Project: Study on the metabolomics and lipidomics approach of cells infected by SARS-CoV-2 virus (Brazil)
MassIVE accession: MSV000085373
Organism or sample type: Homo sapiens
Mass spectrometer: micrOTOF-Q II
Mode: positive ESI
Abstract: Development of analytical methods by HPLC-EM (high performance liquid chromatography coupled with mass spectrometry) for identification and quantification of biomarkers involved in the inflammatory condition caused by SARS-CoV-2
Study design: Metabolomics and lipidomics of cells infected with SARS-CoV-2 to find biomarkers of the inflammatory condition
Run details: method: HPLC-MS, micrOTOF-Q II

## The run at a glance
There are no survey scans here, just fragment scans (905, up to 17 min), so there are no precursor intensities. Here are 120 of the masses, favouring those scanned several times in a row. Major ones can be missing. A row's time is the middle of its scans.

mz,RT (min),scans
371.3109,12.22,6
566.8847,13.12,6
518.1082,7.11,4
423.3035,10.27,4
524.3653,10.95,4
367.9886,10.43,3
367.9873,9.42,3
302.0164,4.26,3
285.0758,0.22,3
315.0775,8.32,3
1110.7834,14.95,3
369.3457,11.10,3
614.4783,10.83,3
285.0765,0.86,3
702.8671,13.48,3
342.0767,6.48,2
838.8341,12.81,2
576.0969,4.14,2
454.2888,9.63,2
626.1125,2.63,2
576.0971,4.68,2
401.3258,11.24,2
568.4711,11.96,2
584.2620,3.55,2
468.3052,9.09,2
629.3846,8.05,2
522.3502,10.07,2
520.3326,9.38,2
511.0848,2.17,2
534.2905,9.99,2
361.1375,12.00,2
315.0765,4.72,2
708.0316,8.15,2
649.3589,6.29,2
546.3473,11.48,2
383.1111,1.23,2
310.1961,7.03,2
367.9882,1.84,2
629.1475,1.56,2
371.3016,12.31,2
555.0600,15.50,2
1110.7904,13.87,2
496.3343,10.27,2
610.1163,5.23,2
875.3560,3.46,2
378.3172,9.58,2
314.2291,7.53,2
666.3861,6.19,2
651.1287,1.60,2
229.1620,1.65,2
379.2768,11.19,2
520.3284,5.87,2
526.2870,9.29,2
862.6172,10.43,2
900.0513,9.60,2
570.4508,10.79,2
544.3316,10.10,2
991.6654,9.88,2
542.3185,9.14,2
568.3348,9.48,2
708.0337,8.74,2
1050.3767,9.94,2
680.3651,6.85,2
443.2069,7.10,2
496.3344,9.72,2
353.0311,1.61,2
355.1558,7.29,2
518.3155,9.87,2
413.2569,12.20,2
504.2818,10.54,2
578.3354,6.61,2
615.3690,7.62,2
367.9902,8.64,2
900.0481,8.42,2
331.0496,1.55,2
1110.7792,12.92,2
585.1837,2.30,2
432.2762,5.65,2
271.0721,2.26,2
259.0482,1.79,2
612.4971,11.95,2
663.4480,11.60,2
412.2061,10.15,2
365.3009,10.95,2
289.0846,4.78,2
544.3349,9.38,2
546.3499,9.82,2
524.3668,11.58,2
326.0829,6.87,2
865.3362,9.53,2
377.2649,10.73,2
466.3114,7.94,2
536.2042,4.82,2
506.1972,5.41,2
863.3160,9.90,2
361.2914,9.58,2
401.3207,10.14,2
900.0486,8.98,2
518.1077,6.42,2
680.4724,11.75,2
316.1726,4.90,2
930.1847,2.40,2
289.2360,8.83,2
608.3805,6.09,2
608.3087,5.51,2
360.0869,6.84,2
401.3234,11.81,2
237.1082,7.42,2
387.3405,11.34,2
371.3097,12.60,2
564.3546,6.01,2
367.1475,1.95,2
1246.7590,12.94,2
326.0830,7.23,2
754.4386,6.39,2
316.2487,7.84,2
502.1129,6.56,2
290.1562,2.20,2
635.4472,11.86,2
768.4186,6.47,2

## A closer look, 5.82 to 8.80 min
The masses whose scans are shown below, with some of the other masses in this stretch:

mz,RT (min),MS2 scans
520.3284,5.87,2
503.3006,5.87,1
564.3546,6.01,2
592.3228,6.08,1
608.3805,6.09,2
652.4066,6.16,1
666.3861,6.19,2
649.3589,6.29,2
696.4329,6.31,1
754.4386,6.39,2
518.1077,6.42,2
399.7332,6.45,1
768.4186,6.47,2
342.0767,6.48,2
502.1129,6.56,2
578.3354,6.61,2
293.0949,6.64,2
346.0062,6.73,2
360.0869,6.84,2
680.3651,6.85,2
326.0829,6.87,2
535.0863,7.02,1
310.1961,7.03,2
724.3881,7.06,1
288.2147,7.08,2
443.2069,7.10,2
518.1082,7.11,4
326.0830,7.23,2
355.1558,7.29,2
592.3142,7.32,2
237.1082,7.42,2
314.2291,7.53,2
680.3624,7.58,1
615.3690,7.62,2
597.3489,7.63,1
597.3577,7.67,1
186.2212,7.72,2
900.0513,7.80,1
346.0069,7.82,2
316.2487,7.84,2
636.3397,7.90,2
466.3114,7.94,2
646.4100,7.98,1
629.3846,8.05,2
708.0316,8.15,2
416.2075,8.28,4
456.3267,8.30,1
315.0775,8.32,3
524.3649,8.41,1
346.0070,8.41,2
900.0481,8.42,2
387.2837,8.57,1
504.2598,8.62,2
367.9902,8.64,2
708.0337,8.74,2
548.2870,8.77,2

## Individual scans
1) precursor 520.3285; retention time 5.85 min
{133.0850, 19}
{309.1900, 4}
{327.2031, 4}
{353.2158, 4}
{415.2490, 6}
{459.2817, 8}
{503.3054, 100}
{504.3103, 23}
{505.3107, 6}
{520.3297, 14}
Ion formula probably C22H50NO12+. Another ion of the same compound would help confirm this. Estimated probability 0.88.
Assigned peaks: 133.0850 C6H13O3+ | 415.2490 C18H39O10+ | 503.3054 C22H47O12+ | 520.3297 C22H50NO12+ (precursor)

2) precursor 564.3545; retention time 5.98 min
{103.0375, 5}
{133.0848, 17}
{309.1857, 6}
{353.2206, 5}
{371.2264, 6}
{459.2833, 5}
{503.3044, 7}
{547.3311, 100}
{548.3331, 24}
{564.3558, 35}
[M+NH4]+ of C24H50O13, probably dodecaethylene glycol, OCCOCCOCCOCCOCCOCCOCCOCCOCCOCCOCCOCCO. Estimated probability 0.81. Class: Organooxygen compounds.
Assigned peaks: 103.0375 C4H7O3+ | 133.0848 C6H13O3+ | 309.1857 C21H25O2+ | 371.2264 C16H35O9+ | 503.3044 C22H47O12+ | 547.3311 C24H51O13+ | 564.3558 C24H54NO13+ (precursor)
Structure candidates for C24H50O13 [M+NH4]+, most likely first: 81% dodecaethylene glycol, OCCOCCOCCOCCOCCOCCOCCOCCOCCOCCOCCOCCO | 19% not listed

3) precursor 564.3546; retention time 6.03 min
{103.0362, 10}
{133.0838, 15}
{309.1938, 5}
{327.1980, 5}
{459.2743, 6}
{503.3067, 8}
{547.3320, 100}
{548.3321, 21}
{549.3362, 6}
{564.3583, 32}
[M+NH4]+ of C24H50O13, probably dodecaethylene glycol, OCCOCCOCCOCCOCCOCCOCCOCCOCCOCCOCCOCCO. Estimated probability 0.80. Class: Organooxygen compounds.
Assigned peaks: 327.1980 C14H31O8+ | 459.2743 C20H43O11+ | 503.3067 C22H47O12+ | 547.3320 C24H51O13+ | 564.3583 C24H54NO13+ (precursor)
Structure candidates for C24H50O13 [M+NH4]+, most likely first: 80% dodecaethylene glycol, OCCOCCOCCOCCOCCOCCOCCOCCOCCOCCOCCOCCO | 20% not listed

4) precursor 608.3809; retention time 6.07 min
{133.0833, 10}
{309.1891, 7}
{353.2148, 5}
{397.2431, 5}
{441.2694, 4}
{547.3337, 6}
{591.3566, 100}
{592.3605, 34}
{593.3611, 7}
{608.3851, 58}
[M+NH4]+ of C26H54O14, probably HO-PEG13-OH, OCCOCCOCCOCCOCCOCCOCCOCCOCCOCCOCCOCCOCCO. Estimated probability 0.75.
Assigned peaks: 309.1891 C14H29O7+ | 547.3337 C24H51O13+ | 591.3566 C26H55O14+ | 608.3851 C26H58NO14+ (precursor)
Structure candidates for C26H54O14 [M+NH4]+, most likely first: 75% HO-PEG13-OH, OCCOCCOCCOCCOCCOCCOCCOCCOCCOCCOCCOCCOCCO | 25% not listed

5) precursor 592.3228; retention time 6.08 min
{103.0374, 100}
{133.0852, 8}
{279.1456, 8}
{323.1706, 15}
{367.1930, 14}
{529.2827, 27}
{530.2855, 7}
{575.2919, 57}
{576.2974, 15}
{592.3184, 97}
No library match. Candidate ion formulas, none certain: C28H51NO10P+ 0.11. Fragments with one fitting formula: 103.0374 C4H7O3+.

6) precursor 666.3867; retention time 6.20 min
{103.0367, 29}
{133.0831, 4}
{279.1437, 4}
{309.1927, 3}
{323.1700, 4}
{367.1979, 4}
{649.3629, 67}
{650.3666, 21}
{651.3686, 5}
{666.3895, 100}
Ion formula probably C28H60NO16+. Estimated probability 0.53.
Assigned peaks: 279.1437 C12H23O7+ | 323.1700 C14H27O8+ | 649.3629 C28H57O16+

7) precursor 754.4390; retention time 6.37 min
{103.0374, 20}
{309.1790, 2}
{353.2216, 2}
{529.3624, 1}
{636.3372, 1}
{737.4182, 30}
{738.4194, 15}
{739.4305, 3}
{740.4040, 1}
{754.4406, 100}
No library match. No formula scored well. Neutral losses: NH3 to 737.4182. Fragments with one fitting formula: 103.0374 C4H7O3+.

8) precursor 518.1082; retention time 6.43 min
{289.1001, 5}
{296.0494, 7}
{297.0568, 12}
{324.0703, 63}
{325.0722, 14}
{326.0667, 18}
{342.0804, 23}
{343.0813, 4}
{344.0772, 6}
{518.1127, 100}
Composition C24H22ClFN3O7+; not identified further.

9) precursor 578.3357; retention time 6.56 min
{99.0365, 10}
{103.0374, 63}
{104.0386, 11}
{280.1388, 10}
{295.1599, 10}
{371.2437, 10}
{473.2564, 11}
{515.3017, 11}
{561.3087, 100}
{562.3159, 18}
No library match. No formula scored well. Neutral losses: NH3 to 561.3087. Fragments with one fitting formula: 103.0374 C4H7O3+.

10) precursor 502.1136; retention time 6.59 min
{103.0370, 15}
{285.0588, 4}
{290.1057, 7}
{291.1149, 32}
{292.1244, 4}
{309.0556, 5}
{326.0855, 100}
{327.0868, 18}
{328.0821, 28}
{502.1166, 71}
[M+H]+ of C24H21ClFN3O6; best candidate, uncertain: Cc1n2c(c[n+]1C1OC(C(=O)[O-])C(O)C(O)C1O)CN=C(c1ccccc1F)c1cc(Cl)ccc1-2. Estimated probability 0.68. Class: Benzodiazepines.
Assigned peaks: 285.0588 C16H11ClFN2+ | 502.1166 C24H22ClFN3O6+ (precursor)
Structure candidates for C24H21ClFN3O6 [M+H]+, most likely first: 68% Cc1n2c(c[n+]1C1OC(C(=O)[O-])C(O)C(O)C1O)CN=C(c1ccccc1F)c1cc(Cl)ccc1-2 | 32% not listed

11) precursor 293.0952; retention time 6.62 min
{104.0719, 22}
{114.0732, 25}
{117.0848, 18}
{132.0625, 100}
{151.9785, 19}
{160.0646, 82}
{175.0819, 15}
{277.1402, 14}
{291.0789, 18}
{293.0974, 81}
Composition C10H17N2O8+; not identified further.

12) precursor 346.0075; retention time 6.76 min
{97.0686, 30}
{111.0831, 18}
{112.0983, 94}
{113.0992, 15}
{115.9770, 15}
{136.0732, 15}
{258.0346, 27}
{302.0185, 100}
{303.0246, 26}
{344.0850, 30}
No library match. No formula scored well. Neutral losses: CO2 to 302.0185.

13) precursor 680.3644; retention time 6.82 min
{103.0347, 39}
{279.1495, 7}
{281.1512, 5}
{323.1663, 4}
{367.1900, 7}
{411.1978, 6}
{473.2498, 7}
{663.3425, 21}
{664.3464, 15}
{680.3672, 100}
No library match. No formula scored well. Neutral losses: NH3 to 663.3425.

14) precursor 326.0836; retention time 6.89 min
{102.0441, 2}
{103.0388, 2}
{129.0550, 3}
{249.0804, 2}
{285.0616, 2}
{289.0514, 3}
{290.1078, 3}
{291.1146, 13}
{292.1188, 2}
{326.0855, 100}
[M+H]+ of C18H13ClFN3; best candidate, uncertain: Midazolam, Cc1ncc2n1-c1ccc(Cl)cc1C(c1ccccc1F)=NC2. Estimated probability 0.61. Class: Benzodiazepines.
Assigned peaks: 249.0804 C16H10FN2+ | 290.1078 C18H13FN3+ | 291.1146 C18H14FN3+• | 326.0855 C18H14ClFN3+ (precursor)
Structure candidates for C18H13ClFN3 [M+H]+, most likely first: 61% Midazolam, Cc1ncc2n1-c1ccc(Cl)cc1C(c1ccccc1F)=NC2 | 4% Cc1cc2n(n1)-c1ccc(Cl)cc1C(c1ccccc1F)=NC2 (in silico) | 35% not listed

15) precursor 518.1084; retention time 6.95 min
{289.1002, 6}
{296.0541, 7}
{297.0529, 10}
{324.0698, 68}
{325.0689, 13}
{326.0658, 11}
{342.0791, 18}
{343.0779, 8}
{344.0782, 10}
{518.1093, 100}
Tentatively 1-hydroxymidazolam beta-glucuronide, O=C(O)C1OC(OCc2ncc3n2-c2ccc(Cl)cc2C(c2ccccc2F)=NC3)C(O)C(O)C1O or a related isomer (C24H21ClFN3O7, [M+H]+). Estimated probability 0.63. Class: Benzodiazepines.
Assigned peaks: 342.0791 C18H14ClFN3O+ | 343.0779 C18H15O7+ | 518.1093 C24H22ClFN3O7+ (precursor)

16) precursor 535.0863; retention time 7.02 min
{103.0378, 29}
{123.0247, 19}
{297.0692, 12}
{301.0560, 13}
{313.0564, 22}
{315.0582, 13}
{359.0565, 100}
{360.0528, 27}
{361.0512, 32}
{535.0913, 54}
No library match. No formula scored well. Neutral losses: C6H8O6 to 359.0565. Fragments with one fitting formula: 103.0378 C4H7O3+.

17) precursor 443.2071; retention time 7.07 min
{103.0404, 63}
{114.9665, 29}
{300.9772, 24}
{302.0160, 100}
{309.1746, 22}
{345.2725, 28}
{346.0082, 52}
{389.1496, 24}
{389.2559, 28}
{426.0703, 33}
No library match. No formula scored well.

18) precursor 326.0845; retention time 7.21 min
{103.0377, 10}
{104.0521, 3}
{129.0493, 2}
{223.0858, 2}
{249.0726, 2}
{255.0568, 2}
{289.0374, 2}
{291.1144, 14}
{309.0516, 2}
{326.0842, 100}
[M+H]+ of C18H13ClFN3; best candidate, uncertain: Midazolam, Cc1ncc2n1-c1ccc(Cl)cc1C(c1ccccc1F)=NC2.

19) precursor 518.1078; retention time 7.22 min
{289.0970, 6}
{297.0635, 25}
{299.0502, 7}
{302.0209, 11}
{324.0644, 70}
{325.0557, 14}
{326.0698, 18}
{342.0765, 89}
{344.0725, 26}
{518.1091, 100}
C24H22ClFN3O7+; most likely C24H21ClFN3O7 as [M+H]+. No structure assigned. Estimated probability 0.75.
Structure candidates for C24H21ClFN3O7 [M+H]+, most likely first: 38% 1-hydroxymidazolam beta-glucuronide, O=C(O)C1OC(OCc2ncc3n2-c2ccc(Cl)cc2C(c2ccccc2F)=NC3)C(O)C(O)C1O | 16% 4-hydroxymidazolam beta-glucuronide, Cc1ncc2n1-c1ccc(Cl)cc1C(c1ccccc1F)=NC2OC1OC(C(=O)O)C(O)C(O)C1O | 7% O=C(O)C1OC(OCc2cnc3n2-c2ccc(Cl)cc2C(c2ccccc2F)=NC3)C(O)C(O)C1O | 39% not listed

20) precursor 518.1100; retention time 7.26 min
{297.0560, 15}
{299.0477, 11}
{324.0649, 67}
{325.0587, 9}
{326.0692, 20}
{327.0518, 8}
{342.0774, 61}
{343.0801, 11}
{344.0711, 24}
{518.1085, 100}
C24H22ClFN3O7+; most likely C24H21ClFN3O7 as [M+H]+. No structure assigned. This scan alone may not settle the call. Estimated probability 0.70.
Assigned peaks: 344.0711 C21H11FNO3+ | 518.1085 C24H22ClFN3O7+ (precursor)
Structure candidates for C24H21ClFN3O7 [M+H]+, most likely first: 24% 1-hydroxymidazolam beta-glucuronide, O=C(O)C1OC(OCc2ncc3n2-c2ccc(Cl)cc2C(c2ccccc2F)=NC3)C(O)C(O)C1O | 10% 4-hydroxymidazolam beta-glucuronide, Cc1ncc2n1-c1ccc(Cl)cc1C(c1ccccc1F)=NC2OC1OC(C(=O)O)C(O)C(O)C1O | 5% O=C(O)C1OC(OCc2cnc3n2-c2ccc(Cl)cc2C(c2ccccc2F)=NC3)C(O)C(O)C1O | 61% not listed

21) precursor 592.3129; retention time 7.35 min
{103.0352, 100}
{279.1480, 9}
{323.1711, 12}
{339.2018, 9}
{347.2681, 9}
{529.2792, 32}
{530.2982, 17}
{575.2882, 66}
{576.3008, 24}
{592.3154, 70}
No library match. No formula scored well. Neutral losses: NH3 to 575.2882.

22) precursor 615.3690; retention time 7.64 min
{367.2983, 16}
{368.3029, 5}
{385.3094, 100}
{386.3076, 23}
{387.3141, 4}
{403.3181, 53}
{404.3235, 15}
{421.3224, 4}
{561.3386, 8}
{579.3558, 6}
C32H55O11+; most likely C32H54O11 as [M+H]+. No structure assigned. Estimated probability 0.90. Class: Steroids and steroid derivatives.
Assigned peaks: 385.3094 C26H41O2+ | 403.3181 C26H43O3+ | 561.3386 C32H49O8+

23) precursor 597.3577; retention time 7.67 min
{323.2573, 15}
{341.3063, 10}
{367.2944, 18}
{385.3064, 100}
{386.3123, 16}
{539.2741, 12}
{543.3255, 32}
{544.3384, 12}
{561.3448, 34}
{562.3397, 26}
Elutes with scan 22, and the two masses fit one molecule, C32H54O11, as [M+H]+ there and [M+H-H2O]+ here. So this ion is probably C32H53O10+.
Assigned peaks: 323.2573 C20H35O3+ | 385.3064 C26H41O2+ | 543.3255 C32H47O7+ | 544.3384 C32H48O7+•

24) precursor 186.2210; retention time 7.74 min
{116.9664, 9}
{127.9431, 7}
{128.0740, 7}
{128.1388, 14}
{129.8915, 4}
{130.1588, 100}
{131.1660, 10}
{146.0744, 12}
Composition C12H28N+; not identified further. Estimated probability 0.97. Class: Organonitrogen compounds. This scan alone may not settle the call.
Assigned peaks: 130.1588 C8H20N+

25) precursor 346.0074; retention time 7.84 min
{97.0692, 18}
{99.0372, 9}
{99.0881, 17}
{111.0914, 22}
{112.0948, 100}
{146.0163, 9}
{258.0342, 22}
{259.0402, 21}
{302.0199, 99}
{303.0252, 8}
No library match. No formula scored well. Neutral losses: CO2 to 302.0199. Fragments with one fitting formula: 111.0914 C6H11N2+.

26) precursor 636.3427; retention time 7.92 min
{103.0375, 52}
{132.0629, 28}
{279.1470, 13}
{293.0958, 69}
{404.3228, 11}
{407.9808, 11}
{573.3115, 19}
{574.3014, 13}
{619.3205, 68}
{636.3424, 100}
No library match. No formula scored well. Neutral losses: NH3 to 619.3205. Fragments with one fitting formula: 103.0375 C4H7O3+.

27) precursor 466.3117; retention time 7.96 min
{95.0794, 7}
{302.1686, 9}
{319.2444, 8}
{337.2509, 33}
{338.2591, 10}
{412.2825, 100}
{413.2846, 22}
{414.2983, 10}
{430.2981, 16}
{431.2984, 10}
[M+H]+ of C26H43NO6; best candidate, uncertain: glycocholic acid, CC(CCC(=O)NCC(=O)O)C1CCC2C3C(O)CC4CC(O)CCC4(C)C3CC(O)C12C. Estimated probability 0.55. Class: Steroids and steroid derivatives.
Assigned peaks: 319.2444 C17H35O5+ | 337.2509 C24H33O+ | 412.2825 C26H38NO3+
Structure candidates for C26H43NO6 [M+H]+, most likely first: 55% glycocholic acid, CC(CCC(=O)NCC(=O)O)C1CCC2C3C(O)CC4CC(O)CCC4(C)C3CC(O)C12C | 12% CC(CCC(=O)NCC(=O)O)C1CCC2C3(O)CCC4CC(O)CCC4(C)C3CC(O)C12C | 33% not listed

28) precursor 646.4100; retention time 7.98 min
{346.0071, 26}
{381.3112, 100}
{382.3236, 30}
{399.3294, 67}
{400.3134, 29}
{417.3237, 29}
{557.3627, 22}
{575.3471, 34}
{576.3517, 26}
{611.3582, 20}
Ion formula probably C33H60NO11+. Another ion of the same compound would help confirm this.

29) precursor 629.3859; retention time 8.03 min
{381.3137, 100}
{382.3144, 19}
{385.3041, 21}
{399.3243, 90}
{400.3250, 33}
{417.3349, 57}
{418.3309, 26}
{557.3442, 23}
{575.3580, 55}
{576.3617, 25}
C33H57O11+; most likely C33H56O11 as [M+H]+. No structure assigned. Estimated probability 0.82. Class: Steroids and steroid derivatives.
Assigned peaks: 399.3243 C27H43O2+ | 417.3349 C27H45O3+ | 557.3442 C33H49O7+ | 575.3580 C33H51O8+

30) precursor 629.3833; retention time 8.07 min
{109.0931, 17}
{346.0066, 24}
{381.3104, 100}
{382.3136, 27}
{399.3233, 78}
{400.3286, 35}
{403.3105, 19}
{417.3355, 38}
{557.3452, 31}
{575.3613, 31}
C33H57O11+; most likely C33H56O11 as [M+H]+. No structure assigned.

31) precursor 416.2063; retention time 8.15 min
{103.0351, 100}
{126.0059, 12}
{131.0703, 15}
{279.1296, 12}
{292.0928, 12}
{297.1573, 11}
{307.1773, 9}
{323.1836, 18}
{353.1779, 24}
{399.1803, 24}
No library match. No formula scored well. Neutral losses: NH3 to 399.1803. Fragments with one fitting formula: 131.0703 C6H11O3+.

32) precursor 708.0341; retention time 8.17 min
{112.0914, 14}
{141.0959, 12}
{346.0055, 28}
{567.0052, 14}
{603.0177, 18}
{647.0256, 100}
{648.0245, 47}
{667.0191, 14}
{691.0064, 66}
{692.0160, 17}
Level 4: C24H19N3O21 | [M+Na]+.
Assigned peaks: 647.0256 C23H16N2NaO19+ | 648.0245 C23H17N2NaO19+• | 667.0191 C23H18NNaO21+• | 691.0064 C24H16N2NaO21+ | 692.0160 C24H17N2NaO21+•

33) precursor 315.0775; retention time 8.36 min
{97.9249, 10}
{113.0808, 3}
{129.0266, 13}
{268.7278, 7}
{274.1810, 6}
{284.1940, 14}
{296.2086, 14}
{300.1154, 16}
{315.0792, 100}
Composition C10H16N2NaO8+; not identified further. Another ion of the same compound would help confirm this.

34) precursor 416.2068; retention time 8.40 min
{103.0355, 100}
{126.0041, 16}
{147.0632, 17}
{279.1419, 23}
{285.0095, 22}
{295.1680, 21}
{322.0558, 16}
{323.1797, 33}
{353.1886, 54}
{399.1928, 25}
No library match. No formula scored well.

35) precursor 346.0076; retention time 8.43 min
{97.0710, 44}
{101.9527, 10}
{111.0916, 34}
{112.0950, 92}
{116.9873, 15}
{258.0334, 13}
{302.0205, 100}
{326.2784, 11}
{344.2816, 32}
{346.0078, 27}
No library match. No formula scored well. Neutral losses: CO2 to 302.0205. Fragments with one fitting formula: 111.0916 C6H11N2+.

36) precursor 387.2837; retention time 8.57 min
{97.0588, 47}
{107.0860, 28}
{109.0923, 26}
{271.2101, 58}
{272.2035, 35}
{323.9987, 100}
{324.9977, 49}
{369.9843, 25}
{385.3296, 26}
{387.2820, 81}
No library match. No formula scored well. Fragments with one fitting formula: 107.0860 C8H11+.

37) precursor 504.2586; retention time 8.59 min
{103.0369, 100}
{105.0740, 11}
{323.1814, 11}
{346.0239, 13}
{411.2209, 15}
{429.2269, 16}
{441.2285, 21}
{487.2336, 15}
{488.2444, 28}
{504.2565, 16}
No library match. No formula scored well. Neutral losses: NH3 to 487.2336, C2H5NO2 to 429.2269.

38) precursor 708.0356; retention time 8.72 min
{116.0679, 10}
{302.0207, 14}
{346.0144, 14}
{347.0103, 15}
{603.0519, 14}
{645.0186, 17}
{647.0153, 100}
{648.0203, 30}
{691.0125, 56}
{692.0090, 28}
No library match. No formula scored well. Neutral losses: NH3 to 691.0125.

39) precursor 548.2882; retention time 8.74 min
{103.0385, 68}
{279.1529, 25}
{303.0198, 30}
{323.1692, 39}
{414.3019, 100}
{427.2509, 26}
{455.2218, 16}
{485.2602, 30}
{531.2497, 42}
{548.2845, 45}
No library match. No formula scored well. Fragments with one fitting formula: 103.0385 C4H7O3+.

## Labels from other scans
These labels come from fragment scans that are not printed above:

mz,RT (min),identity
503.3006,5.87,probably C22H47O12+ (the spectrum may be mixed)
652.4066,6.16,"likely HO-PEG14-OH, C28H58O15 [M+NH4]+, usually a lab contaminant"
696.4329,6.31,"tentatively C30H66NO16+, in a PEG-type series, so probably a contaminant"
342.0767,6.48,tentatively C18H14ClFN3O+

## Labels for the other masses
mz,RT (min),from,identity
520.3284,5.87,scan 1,"tentatively C22H50NO12+, in a PEG-type series, so probably a contaminant"
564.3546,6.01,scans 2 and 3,"likely dodecaethylene glycol, C24H50O13 [M+NH4]+, usually a lab contaminant"
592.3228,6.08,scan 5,unassigned
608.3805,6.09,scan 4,"likely HO-PEG13-OH, C26H54O14 [M+NH4]+, usually a lab contaminant"
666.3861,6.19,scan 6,tentatively C28H60NO16+
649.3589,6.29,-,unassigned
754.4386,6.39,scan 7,unassigned
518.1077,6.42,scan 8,probably C24H22ClFN3O7+
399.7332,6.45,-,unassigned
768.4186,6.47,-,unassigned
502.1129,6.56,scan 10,"tentatively Cc1n2c(c[n+]1C1OC(C(=O)[O-])C(O)C(O)C1O)CN=C(c1ccccc1F)c1cc(Cl)ccc1-2, C24H21ClFN3O6 [M+H]+"
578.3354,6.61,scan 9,unassigned
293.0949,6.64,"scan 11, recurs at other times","probably C10H17N2O8+ (perhaps background, or a peak's tail)"
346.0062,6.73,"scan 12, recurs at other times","unassigned (perhaps background, or a peak's tail)"
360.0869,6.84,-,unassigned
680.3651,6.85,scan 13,unassigned
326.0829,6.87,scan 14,"tentatively Midazolam, C18H13ClFN3 [M+H]+"
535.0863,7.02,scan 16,unassigned
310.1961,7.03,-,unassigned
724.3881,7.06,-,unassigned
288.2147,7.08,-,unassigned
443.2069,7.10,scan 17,unassigned
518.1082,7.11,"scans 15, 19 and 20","tentatively 1-hydroxymidazolam beta-glucuronide or an isomer, C24H21ClFN3O7 [M+H]+"
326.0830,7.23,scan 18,"tentatively Midazolam, C18H13ClFN3 [M+H]+"
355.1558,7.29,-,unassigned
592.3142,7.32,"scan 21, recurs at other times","unassigned (perhaps background, or a peak's tail)"
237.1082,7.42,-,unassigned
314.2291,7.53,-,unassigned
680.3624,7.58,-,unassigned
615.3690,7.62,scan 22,probably C32H54O11 [M+H]+
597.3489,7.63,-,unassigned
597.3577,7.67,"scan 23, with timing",probably [M+H-H2O]+ of the molecule that gives 615.3690 (C32H54O11)
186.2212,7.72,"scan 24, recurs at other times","probably C12H28N+ (perhaps background, or a peak's tail)"
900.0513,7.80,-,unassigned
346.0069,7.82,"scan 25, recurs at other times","unassigned (perhaps background, or a peak's tail)"
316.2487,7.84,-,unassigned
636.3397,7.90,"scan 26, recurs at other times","unassigned (perhaps background, or a peak's tail)"
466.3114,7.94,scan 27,"tentatively glycocholic acid, C26H43NO6 [M+H]+"
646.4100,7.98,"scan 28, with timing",probably [M+NH4]+ of the molecule that gives 629.3846 (C33H56O11)
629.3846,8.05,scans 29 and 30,probably C33H56O11 [M+H]+
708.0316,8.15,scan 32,probably C24H19N3O21 [M+Na]+
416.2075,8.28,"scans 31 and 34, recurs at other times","unassigned (perhaps background, or a peak's tail)"
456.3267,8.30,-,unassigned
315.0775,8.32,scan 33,probably C10H16N2NaO8+
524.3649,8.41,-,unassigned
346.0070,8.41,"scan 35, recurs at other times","unassigned (perhaps background, or a peak's tail)"
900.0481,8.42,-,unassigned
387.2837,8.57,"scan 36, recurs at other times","unassigned (perhaps background, or a peak's tail)"
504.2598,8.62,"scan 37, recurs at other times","unassigned (perhaps background, or a peak's tail)"
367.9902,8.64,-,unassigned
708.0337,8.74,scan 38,unassigned
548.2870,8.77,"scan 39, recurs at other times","unassigned (perhaps background, or a peak's tail)"

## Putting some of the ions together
- At 7.62 min, 2 masses probably come from one molecule, C32H54O11: 615.3690 [M+H]+ and 597.3577 [M+H-H2O]+.
- At 8.05 min, 2 masses probably come from one molecule, C33H56O11: 629.3846 [M+H]+ and 646.4100 [M+NH4]+.